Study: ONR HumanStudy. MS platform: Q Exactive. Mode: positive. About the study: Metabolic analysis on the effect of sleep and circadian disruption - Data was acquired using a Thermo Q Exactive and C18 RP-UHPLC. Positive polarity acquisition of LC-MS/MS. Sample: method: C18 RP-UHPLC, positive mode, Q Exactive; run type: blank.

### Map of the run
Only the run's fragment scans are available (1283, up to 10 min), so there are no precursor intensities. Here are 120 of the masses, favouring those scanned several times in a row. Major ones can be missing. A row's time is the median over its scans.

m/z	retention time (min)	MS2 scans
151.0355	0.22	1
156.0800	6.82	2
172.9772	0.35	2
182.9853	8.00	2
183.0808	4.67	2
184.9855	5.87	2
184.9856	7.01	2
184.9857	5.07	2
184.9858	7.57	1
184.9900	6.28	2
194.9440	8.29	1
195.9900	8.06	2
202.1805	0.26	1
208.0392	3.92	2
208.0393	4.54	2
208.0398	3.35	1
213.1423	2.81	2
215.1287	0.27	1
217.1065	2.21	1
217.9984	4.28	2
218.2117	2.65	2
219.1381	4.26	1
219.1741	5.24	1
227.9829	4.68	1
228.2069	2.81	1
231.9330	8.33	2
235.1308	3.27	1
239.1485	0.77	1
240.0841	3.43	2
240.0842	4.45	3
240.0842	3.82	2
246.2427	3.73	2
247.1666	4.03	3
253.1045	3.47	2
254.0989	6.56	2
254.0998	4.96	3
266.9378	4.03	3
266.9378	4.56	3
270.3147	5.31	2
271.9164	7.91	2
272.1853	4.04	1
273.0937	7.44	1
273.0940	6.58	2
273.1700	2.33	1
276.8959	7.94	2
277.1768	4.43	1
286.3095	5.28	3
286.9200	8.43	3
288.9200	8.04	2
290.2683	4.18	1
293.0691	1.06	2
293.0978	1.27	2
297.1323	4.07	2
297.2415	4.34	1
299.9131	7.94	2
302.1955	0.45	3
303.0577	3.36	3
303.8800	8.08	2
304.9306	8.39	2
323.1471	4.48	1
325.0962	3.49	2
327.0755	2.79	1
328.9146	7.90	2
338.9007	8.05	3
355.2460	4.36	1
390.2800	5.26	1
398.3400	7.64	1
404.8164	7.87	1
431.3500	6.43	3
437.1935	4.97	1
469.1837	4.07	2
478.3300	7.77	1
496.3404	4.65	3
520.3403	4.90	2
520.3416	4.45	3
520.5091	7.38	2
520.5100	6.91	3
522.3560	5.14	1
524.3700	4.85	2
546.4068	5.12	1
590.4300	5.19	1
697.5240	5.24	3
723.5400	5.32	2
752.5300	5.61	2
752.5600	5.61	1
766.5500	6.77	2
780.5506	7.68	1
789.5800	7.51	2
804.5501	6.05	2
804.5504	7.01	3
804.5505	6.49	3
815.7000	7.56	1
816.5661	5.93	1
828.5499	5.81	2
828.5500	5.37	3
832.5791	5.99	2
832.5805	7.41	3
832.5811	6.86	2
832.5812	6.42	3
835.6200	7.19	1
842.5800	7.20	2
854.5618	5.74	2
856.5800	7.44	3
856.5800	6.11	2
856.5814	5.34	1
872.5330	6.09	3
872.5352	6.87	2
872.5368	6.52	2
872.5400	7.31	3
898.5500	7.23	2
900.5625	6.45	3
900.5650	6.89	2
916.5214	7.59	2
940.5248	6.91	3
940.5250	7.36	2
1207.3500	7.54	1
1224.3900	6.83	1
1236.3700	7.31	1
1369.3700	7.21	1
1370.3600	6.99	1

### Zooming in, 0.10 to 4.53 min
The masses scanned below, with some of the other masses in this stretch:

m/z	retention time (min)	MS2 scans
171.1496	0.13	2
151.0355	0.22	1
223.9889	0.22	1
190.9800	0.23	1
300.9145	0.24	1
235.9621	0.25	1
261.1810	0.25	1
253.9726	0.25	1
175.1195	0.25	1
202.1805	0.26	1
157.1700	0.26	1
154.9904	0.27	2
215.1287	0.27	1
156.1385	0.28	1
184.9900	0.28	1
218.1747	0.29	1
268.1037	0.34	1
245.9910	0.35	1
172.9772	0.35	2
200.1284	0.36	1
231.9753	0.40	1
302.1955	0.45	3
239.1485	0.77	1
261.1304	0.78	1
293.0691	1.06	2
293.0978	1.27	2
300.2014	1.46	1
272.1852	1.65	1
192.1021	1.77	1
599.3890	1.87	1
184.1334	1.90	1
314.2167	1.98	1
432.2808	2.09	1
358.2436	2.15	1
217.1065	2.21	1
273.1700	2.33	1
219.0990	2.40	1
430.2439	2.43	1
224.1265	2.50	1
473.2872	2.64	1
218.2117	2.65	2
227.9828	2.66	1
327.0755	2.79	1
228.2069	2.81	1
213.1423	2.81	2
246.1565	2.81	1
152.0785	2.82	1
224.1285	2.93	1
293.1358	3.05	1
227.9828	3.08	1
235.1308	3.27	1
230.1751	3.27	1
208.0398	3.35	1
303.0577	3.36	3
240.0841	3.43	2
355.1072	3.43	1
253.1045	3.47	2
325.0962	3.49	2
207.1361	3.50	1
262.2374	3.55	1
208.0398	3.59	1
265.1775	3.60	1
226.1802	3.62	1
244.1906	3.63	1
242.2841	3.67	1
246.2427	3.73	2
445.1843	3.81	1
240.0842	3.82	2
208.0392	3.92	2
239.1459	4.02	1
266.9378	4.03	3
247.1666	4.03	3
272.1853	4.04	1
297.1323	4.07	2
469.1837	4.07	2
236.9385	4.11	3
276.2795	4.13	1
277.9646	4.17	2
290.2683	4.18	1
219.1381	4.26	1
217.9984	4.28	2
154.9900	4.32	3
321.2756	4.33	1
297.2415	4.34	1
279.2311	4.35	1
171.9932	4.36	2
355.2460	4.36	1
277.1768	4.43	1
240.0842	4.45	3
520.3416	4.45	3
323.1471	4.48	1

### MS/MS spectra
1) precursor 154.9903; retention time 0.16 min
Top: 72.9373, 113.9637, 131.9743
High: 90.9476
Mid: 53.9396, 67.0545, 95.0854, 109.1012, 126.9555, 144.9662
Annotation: Reads as inorganic or metal-containing ion.

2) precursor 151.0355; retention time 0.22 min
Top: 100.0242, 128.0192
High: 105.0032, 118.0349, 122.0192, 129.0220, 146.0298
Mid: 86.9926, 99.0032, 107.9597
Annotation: Reads as magnesium adduct ion (MgC5H7N2O2+).

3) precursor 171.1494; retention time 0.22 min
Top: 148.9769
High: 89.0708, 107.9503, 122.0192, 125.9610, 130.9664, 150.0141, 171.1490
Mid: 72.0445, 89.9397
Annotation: Ion formula C9H19N2O+; adduct and structure open. A better scan would help confirm this. Much of the strong signal is not assigned to this ion.

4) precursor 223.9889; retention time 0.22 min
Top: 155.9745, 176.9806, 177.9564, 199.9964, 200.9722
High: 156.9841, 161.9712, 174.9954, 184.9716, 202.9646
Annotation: Reads as inorganic or metal-containing ion.

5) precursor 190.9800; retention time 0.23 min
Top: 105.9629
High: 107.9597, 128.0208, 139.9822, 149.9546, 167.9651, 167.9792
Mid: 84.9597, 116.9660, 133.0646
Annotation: Reads as inorganic or metal-containing ion.

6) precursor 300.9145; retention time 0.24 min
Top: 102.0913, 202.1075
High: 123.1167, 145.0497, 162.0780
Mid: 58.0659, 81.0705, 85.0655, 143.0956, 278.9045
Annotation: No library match. No formula scored well.

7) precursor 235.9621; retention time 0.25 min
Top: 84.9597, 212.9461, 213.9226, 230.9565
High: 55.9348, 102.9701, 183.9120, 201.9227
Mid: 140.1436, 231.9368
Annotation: Reads as inorganic or metal-containing ion.

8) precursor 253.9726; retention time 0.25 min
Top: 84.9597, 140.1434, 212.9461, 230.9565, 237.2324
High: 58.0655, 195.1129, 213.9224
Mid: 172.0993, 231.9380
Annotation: Reads as inorganic or metal-containing ion.

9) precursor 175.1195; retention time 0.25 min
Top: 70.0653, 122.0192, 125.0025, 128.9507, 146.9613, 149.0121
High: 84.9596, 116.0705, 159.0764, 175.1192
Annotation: Ion formula C6H15N4O2+; adduct and structure open. A better scan would help confirm this. Much of the strong signal is not assigned to this ion.

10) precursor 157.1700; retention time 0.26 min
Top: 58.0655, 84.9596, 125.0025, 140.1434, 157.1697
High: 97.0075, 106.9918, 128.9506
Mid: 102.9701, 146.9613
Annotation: [M+H]+ of C9H20N2; best candidate, uncertain: 4-Amino-2,2,6,6-tetramethylpyridine, CC1(C)CC(N)CC(C)(C)N1.

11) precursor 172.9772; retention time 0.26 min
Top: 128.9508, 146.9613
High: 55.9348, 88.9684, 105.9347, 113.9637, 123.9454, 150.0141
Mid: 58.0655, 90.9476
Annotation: Reads as inorganic or metal-containing ion.

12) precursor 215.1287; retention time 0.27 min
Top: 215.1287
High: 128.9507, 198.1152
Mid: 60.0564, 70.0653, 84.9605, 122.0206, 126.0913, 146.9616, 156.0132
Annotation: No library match. No formula scored well.

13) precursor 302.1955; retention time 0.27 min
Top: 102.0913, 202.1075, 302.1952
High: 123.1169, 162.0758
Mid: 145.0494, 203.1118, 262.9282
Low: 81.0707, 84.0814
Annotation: [M+H]+ of C15H27NO5; best candidate, uncertain: CC1(C)CC(O)CC(C)(C)N1CCOC(=O)CCC(=O)O.
Ranked candidates for C15H27NO5 [M+H]+: CC1(C)CC(O)CC(C)(C)N1CCOC(=O)CCC(=O)O (58%); CC1(C)CC(OC(=O)CCC(=O)O)CC(C)(C)N1CCO (5%); other (37%)
Annotated peaks: 81.0707 C6H9+; 84.0814 C5H10N+; 102.0913 C5H12NO+; 123.1169 C9H15+ (loss of C6H13NO5); 145.0494 C6H9O4+ (loss of C9H19NO); 162.0758 C6H12NO4+ (loss of C9H16O); 202.1075 C9H16NO4+ (loss of C6H12O); 302.1952 precursor

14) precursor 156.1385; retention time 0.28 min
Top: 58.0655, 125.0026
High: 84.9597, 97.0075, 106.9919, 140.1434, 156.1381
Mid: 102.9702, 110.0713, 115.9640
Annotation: C9H18NO+; most likely C9H17NO as [M+H]+. No structure assigned.

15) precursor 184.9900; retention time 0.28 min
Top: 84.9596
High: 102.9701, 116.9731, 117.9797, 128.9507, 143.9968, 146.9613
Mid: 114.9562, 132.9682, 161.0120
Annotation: Reads as inorganic or metal-containing ion.

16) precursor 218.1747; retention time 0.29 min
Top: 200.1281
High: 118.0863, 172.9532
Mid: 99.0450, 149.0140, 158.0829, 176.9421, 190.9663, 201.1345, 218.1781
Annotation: Ion formula C11H24NO3+; adduct and structure open. Much of the strong signal is not assigned to this ion.

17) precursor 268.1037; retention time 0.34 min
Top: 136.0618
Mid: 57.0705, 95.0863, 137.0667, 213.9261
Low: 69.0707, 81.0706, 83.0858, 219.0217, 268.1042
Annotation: Likely Adenosine, Nc1ncnc2c1ncn2C1OC(CO)C(O)C1O (C10H13N5O4, [M+H]+). Likely class: Purine nucleosides.
Ranked candidates for C10H13N5O4 [M+H]+: Adenosine, Nc1ncnc2c1ncn2C1OC(CO)C(O)C1O (78%); other (22%)
Annotated peaks: 57.0705 C4H9+; 95.0863 C7H11+ (loss of C3H3N5O4); 136.0618 C5H6N5+ protonated adenine; 268.1042 precursor

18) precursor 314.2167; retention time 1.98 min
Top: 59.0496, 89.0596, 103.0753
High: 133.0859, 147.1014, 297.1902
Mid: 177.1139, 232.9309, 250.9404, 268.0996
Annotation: Likely hexaethylene glycol monomethyl ether, COCCOCCOCCOCCOCCOCCO (C13H28O7, [M+NH4]+). Likely class: Organooxygen compounds.
Ranked candidates for C13H28O7 [M+NH4]+: hexaethylene glycol monomethyl ether, COCCOCCOCCOCCOCCOCCO (77%); other (23%)
Annotated peaks: 59.0496 C3H7O+; 89.0596 C4H9O2+; 103.0753 C5H11O2+ (piece *CCOCCOC); 133.0859 C6H13O3+; 147.1014 C7H15O3+ (piece *CCOCCOCCOC); 297.1902 C13H29O7+ (loss of NH3)

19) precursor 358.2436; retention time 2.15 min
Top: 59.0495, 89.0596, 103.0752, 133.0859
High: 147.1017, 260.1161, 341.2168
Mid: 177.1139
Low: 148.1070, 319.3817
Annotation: Likely COCCOCCOCCOCCOCCOCCOCCO (C15H32O8, [M+NH4]+). Likely class: Organooxygen compounds.
Ranked candidates for C15H32O8 [M+NH4]+: COCCOCCOCCOCCOCCOCCOCCO (79%); other (21%)
Annotated peaks: 59.0495 C3H7O+; 89.0596 C4H9O2+; 103.0752 C5H11O2+ (piece *CCOCCOC); 133.0859 C6H13O3+; 147.1017 C7H15O3+ (piece *CCOCCOCCOC); 177.1139 C11H15NO+•; 341.2168 C15H33O8+ (loss of NH3)

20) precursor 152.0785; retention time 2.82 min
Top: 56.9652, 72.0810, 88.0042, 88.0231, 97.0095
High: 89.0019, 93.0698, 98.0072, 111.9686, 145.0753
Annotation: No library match. No formula scored well.

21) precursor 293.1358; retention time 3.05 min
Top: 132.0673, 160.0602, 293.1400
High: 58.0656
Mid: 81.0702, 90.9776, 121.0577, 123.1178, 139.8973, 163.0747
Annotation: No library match. No formula scored well.

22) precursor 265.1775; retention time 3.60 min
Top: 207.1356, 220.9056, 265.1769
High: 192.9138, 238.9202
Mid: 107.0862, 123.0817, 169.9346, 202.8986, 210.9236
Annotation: Best ion formula, uncertain: C14H26NaO3+. Much of the strong signal is not assigned to this ion.

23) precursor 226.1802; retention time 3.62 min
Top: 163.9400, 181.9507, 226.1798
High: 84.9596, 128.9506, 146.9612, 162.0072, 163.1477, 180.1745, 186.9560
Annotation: Ion formula C13H24NO2+; adduct and structure open. A better scan would help confirm this. Much of the strong signal is not assigned to this ion.

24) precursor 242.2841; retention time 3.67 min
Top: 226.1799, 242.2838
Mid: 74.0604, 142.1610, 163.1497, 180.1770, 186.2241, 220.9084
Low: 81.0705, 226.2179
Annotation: Ion formula C16H36N+; adduct and structure open. A better scan would help confirm this.

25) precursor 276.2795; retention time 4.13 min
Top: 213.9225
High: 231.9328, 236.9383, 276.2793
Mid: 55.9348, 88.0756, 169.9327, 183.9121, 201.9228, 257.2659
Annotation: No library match. No formula scored well.

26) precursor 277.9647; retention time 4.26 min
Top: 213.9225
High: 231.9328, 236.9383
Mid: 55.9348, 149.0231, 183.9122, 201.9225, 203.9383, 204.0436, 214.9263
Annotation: Reads as inorganic or metal-containing ion.

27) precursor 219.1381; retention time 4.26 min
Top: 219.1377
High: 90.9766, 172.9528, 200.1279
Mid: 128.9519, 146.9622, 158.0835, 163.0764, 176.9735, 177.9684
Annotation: Best ion formula, uncertain: C14H19O2+. This spectrum alone may not be enough to confirm it.

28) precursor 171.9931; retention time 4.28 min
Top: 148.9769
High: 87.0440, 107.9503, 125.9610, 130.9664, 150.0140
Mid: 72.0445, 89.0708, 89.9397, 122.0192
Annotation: Reads as inorganic or metal-containing ion.

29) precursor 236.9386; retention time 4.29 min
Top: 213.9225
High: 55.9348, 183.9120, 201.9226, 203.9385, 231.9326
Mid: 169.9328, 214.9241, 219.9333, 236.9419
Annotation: Reads as inorganic or metal-containing ion.

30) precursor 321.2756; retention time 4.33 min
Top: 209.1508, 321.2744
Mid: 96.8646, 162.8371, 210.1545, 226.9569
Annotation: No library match. Formula candidates: C19H36F3+, score 0.96.

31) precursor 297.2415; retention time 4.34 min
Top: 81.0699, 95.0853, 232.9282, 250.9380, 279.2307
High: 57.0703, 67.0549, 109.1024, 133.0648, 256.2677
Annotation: Ion formula C18H33O3+; adduct and structure open.

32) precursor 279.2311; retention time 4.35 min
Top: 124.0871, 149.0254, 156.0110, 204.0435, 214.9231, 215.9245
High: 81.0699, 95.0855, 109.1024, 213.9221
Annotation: Ion formula C18H31O2+; adduct and structure open. Much of the strong signal is not assigned to this ion.

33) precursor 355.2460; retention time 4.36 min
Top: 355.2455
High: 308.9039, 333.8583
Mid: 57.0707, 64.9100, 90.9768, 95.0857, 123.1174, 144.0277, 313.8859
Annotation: Best ion formula, uncertain: C20H35O5+. A better scan would help confirm this.

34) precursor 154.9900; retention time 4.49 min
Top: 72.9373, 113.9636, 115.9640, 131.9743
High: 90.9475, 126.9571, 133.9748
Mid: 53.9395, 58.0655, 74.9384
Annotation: Reads as inorganic or metal-containing ion.

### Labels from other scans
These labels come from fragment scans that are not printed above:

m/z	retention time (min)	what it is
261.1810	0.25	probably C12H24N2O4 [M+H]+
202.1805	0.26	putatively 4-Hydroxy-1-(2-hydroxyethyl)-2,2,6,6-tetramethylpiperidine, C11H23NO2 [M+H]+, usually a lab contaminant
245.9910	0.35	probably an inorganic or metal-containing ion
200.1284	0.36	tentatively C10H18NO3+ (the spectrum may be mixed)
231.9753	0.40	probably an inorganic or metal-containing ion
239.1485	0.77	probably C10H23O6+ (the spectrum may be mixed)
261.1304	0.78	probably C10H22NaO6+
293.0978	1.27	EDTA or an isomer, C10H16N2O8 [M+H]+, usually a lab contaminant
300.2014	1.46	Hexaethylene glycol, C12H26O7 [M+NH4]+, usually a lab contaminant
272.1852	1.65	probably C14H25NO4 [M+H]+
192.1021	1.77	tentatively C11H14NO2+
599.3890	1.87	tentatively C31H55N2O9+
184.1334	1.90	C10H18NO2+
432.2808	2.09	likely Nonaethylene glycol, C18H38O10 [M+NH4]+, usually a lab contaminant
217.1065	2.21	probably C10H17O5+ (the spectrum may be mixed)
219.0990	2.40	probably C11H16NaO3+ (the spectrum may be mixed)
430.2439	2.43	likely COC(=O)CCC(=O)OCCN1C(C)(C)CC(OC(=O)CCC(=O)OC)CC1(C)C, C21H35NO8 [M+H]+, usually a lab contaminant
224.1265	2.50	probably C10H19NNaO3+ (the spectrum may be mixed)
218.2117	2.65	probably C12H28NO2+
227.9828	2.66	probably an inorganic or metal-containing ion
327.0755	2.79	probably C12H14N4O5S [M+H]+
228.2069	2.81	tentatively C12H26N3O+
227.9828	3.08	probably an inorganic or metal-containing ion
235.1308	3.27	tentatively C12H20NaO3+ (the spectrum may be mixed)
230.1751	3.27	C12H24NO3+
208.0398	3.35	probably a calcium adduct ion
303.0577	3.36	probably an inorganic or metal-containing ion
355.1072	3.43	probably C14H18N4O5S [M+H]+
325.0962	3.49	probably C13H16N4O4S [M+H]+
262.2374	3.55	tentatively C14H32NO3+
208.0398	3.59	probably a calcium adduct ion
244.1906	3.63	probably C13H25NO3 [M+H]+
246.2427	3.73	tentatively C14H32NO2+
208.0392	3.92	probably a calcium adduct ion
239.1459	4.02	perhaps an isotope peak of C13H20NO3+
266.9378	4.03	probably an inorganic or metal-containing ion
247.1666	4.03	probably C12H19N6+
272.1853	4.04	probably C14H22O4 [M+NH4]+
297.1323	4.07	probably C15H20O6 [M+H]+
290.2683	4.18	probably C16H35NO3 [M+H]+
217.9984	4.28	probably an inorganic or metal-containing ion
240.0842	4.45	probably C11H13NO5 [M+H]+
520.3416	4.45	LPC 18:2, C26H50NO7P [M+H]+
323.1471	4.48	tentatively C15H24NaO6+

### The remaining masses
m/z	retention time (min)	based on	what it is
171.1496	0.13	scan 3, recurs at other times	probably C9H19N2O+ (the spectrum may be mixed) (perhaps background, or a peak's tail)
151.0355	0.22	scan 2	probably a magnesium adduct ion
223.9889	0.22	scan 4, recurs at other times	probably an inorganic or metal-containing ion (perhaps background, or a peak's tail)
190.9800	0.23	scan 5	probably an inorganic or metal-containing ion
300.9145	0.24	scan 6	unknown
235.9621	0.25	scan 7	probably an inorganic or metal-containing ion
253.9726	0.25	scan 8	probably an inorganic or metal-containing ion
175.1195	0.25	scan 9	probably C6H15N4O2+ (the spectrum may be mixed)
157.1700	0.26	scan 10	tentatively 4-Amino-2,2,6,6-tetramethylpyridine, C9H20N2 [M+H]+, usually a lab contaminant
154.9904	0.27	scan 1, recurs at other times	probably an inorganic or metal-containing ion (perhaps background, or a peak's tail)
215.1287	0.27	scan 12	unknown
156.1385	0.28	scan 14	probably C9H17NO [M+H]+
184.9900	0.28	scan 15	probably an inorganic or metal-containing ion
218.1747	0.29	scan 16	probably C11H24NO3+ (the spectrum may be mixed)
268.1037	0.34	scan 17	likely Adenosine, C10H13N5O4 [M+H]+
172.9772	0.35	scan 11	probably an inorganic or metal-containing ion
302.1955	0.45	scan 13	tentatively CC1(C)CC(O)CC(C)(C)N1CCOC(=O)CCC(=O)O, C15H27NO5 [M+H]+, usually a lab contaminant
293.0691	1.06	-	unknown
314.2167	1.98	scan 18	likely hexaethylene glycol monomethyl ether, C13H28O7 [M+NH4]+, usually a lab contaminant
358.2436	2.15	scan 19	likely COCCOCCOCCOCCOCCOCCOCCO, C15H32O8 [M+NH4]+, usually a lab contaminant
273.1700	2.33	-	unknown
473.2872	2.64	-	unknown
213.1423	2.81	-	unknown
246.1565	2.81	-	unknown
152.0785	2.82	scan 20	unknown
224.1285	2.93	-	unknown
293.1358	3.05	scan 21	unknown
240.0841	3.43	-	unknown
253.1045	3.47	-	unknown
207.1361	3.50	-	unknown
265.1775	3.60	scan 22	tentatively C14H26NaO3+ (the spectrum may be mixed)
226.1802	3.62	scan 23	probably C13H24NO2+ (the spectrum may be mixed)
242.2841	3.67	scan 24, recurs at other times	probably C16H36N+ (perhaps background, or a peak's tail)
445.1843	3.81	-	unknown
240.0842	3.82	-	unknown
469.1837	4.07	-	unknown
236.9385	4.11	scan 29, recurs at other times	probably an inorganic or metal-containing ion (perhaps background, or a peak's tail)
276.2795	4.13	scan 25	unknown
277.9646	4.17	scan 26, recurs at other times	probably an inorganic or metal-containing ion (perhaps background, or a peak's tail)
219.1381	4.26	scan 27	tentatively C14H19O2+
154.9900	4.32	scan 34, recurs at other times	probably an inorganic or metal-containing ion (perhaps background, or a peak's tail)
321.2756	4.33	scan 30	unknown
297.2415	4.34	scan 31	probably C18H33O3+
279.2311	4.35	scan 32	probably C18H31O2+ (the spectrum may be mixed)
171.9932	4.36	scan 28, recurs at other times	probably an inorganic or metal-containing ion (perhaps background, or a peak's tail)
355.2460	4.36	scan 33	tentatively C20H35O5+
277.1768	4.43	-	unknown